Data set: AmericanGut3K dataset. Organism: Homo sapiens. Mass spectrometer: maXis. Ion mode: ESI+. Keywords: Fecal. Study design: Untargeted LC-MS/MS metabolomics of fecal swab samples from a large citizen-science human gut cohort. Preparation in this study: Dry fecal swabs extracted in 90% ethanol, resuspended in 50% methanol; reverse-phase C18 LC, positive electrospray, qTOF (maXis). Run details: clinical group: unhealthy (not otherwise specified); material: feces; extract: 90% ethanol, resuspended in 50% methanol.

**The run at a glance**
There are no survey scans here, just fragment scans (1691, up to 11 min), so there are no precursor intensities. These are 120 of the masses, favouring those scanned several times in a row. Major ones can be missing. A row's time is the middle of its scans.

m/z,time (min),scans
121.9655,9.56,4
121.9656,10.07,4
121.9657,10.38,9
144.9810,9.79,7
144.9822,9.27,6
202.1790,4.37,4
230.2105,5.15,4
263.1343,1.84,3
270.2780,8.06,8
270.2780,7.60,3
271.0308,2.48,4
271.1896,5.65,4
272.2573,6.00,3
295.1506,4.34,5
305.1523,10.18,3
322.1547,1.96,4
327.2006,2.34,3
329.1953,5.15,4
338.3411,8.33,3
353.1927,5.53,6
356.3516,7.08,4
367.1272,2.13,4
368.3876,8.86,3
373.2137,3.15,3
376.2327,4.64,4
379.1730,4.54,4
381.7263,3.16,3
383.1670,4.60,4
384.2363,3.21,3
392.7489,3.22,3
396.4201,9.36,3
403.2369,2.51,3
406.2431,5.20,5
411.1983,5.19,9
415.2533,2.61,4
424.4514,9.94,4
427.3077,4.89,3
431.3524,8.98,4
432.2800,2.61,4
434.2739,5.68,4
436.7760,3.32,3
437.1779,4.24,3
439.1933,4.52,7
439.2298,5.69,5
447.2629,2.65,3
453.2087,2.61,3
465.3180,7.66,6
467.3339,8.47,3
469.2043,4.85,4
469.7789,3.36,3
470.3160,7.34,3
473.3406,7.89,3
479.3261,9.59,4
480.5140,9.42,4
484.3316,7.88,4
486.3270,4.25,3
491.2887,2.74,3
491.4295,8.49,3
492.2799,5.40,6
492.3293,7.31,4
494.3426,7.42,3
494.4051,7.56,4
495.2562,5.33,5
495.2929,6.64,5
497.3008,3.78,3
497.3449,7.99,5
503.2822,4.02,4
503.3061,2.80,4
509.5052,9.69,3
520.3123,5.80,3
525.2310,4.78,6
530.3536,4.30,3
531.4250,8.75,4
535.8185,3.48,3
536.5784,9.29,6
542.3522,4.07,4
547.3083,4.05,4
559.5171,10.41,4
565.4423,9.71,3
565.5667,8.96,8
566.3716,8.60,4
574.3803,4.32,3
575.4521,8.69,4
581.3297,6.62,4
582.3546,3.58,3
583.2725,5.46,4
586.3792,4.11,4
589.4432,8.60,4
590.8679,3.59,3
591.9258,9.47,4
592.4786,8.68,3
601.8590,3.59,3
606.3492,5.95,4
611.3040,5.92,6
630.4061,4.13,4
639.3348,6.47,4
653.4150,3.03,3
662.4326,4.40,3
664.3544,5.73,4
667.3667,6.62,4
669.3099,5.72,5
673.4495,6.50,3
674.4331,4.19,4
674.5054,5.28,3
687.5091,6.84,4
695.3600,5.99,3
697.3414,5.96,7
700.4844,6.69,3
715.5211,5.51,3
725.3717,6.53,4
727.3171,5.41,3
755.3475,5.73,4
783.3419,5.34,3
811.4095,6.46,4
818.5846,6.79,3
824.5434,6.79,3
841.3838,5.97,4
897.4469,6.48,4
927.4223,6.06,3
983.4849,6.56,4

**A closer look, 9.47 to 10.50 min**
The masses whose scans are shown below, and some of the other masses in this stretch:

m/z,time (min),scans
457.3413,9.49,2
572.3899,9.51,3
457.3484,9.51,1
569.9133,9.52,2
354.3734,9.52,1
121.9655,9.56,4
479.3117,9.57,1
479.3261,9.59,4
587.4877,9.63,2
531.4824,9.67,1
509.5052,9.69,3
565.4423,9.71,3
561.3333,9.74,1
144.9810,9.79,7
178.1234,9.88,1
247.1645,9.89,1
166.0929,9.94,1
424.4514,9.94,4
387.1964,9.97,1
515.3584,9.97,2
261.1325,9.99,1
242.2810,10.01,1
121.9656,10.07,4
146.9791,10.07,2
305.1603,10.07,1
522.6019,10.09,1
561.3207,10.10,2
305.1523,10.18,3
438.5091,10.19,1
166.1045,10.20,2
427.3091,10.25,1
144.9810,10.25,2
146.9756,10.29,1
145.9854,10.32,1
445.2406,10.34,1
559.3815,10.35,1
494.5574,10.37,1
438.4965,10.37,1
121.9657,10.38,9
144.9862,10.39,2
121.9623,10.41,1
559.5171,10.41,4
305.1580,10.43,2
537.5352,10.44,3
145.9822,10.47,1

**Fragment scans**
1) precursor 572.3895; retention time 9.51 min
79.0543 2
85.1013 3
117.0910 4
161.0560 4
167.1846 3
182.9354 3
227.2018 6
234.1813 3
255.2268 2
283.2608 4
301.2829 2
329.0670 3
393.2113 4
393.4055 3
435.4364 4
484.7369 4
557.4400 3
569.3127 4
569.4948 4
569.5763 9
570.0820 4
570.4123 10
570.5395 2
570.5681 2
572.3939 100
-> Low-mass fragments fit 117.0910 C6H13O2+, 85.1013 C6H13+, 79.0543 C6H7+.

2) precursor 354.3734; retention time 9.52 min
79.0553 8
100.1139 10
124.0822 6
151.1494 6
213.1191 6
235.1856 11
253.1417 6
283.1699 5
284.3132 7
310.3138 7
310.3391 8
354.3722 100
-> Ion formula probably C23H48NO+. A better scan would help confirm this.

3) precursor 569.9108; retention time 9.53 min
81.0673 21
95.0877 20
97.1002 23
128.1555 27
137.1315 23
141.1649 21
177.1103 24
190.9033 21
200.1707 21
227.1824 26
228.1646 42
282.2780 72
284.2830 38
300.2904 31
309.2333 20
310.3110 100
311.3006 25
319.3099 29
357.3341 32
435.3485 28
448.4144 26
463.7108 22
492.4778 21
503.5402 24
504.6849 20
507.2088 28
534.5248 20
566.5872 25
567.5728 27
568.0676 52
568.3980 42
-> Low-mass fragments fit 137.1315 C10H17+, 97.1002 C7H13+.

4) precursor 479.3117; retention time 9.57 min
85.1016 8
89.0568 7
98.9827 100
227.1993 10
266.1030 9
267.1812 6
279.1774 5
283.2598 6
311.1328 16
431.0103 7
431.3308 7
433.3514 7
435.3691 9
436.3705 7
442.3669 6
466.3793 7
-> Ion formula probably C24H48O7P+. A better scan would help confirm this.

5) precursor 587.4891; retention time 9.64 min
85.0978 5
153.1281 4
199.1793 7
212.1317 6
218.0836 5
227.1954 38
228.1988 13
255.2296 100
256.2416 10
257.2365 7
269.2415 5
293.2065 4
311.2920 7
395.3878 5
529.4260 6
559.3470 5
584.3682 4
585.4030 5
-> Ion formula probably C34H67O7+. A better scan would help confirm this.

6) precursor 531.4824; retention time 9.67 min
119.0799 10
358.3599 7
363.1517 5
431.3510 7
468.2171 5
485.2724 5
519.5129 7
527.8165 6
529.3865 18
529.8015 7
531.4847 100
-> Ion formula probably C32H64N2NaO2+. This ion alone may not settle the call.

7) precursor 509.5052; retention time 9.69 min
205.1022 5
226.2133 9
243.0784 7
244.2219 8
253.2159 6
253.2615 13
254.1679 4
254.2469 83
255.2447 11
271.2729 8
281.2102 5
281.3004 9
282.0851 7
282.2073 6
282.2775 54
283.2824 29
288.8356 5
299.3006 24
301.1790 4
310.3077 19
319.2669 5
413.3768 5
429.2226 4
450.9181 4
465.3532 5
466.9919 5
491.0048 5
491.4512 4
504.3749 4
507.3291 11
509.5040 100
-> Ion formula probably C32H65N2O2+. A better scan would help confirm this.
Chance of each structure for C32H64N2O2 [M+H]+: N-[2-(tetradecanoylamino)ethyl]hexadecanamide, CCCCCCCCCCCCCCCC(=O)NCCNC(=O)CCCCCCCCCCCCC, p=9%; N-[4-(tetradecanoylamino)butyl]tetradecanamide, CCCCCCCCCCCCCC(=O)NCCCCNC(=O)CCCCCCCCCCCCC, p=3%; other, p=88%

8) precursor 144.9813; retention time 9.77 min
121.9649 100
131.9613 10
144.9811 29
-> Likely inorganic or metal-containing ion.

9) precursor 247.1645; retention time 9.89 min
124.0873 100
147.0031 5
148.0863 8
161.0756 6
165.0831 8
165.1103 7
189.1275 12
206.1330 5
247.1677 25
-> Ion formula probably C11H23N2O4+. A better scan would help confirm this.

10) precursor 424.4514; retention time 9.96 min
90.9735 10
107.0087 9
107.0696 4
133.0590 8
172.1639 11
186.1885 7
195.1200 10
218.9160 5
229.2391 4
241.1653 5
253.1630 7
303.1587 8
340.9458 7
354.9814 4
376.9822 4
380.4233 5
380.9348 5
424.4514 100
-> Ion formula probably C28H58NO+. A better scan would help confirm this.

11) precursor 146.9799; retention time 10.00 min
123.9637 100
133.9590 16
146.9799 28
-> Likely inorganic or metal-containing ion.

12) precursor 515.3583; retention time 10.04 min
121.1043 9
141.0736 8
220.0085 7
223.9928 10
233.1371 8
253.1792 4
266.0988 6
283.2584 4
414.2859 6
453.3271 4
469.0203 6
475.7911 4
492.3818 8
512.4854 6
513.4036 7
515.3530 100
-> Ion formula probably C28H51O8+. A better scan would help confirm this.

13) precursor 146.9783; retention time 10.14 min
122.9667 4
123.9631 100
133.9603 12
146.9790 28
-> Likely inorganic or metal-containing ion.

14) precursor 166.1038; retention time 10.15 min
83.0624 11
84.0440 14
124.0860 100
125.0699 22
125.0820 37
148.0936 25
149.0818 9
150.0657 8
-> Mass differences fit H2O to 148.0936.

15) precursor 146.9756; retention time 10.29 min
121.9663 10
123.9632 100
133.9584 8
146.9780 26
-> Likely inorganic or metal-containing ion.

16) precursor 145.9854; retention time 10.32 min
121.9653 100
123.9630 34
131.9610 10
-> Likely inorganic or metal-containing ion.

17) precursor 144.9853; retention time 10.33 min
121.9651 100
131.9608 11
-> Ion formula probably C5H2N2NaS+. Much of the strong signal is not assigned to this ion.

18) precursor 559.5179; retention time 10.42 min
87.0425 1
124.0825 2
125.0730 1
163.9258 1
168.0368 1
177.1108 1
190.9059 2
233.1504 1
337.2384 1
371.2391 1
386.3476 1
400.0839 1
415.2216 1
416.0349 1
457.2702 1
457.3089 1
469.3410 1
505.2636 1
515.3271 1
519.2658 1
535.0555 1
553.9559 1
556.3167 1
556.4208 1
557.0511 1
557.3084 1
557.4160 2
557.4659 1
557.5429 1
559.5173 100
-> Ion formula probably C34H68N2NaO2+. This ion alone may not settle the call.

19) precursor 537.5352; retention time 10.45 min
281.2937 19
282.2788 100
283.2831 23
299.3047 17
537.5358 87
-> Tentatively N-[2-(hexadecanoylamino)ethyl]hexadecanamide, CCCCCCCCCCCCCCCC(=O)NCCNC(=O)CCCCCCCCCCCCCCC or a related isomer (C34H68N2O2, [M+H]+). Class: Fatty Acyls.

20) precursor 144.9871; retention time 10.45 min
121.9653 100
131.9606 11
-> Likely inorganic or metal-containing ion.

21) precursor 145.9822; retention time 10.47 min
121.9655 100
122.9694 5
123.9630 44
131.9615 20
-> Likely inorganic or metal-containing ion.

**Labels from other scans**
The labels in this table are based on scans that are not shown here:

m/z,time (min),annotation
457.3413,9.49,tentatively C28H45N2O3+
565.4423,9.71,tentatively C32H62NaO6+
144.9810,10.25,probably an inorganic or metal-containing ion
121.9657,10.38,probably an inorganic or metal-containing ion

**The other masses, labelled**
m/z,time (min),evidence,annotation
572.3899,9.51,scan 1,unlabelled
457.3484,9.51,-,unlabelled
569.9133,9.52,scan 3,unlabelled
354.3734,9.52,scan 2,tentatively C23H48NO+
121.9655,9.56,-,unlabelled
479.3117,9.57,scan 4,tentatively C24H48O7P+
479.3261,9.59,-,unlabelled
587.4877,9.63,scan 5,tentatively C34H67O7+
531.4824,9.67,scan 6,tentatively C32H64N2NaO2+
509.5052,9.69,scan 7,tentatively C32H65N2O2+
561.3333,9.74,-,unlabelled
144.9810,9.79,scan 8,probably an inorganic or metal-containing ion
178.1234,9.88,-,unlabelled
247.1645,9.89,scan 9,tentatively C11H23N2O4+
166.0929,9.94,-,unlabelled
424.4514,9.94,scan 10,tentatively C28H58NO+
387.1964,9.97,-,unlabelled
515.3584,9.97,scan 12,tentatively C28H51O8+
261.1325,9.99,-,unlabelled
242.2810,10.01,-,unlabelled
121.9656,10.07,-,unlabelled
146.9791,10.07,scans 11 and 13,probably an inorganic or metal-containing ion
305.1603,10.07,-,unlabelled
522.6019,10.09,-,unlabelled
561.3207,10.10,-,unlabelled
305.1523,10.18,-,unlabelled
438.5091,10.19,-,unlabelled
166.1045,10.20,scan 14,unlabelled
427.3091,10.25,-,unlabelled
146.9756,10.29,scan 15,probably an inorganic or metal-containing ion
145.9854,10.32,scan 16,probably an inorganic or metal-containing ion
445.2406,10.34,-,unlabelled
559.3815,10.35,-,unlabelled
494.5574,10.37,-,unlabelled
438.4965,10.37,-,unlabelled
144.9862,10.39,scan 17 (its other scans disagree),tentatively C5H2N2NaS+ (the spectrum may be mixed)
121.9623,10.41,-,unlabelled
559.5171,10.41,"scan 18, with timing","probably [M+Na]+ of the molecule that gives 537.5352 (tentatively N-[2-(hexadecanoylamino)ethyl]hexadecanamide or an isomer), usually a lab contaminant"
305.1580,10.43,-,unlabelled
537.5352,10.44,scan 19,"tentatively N-[2-(hexadecanoylamino)ethyl]hexadecanamide or an isomer, C34H68N2O2 [M+H]+, usually a lab contaminant"
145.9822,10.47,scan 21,probably an inorganic or metal-containing ion

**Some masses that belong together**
- At 10.44 min, 2 masses probably come from one molecule, tentatively N-[2-(hexadecanoylamino)ethyl]hexadecanamide or an isomer (C34H68N2O2), usually a lab contaminant: 537.5352 [M+H]+ and 559.5171 [M+Na]+.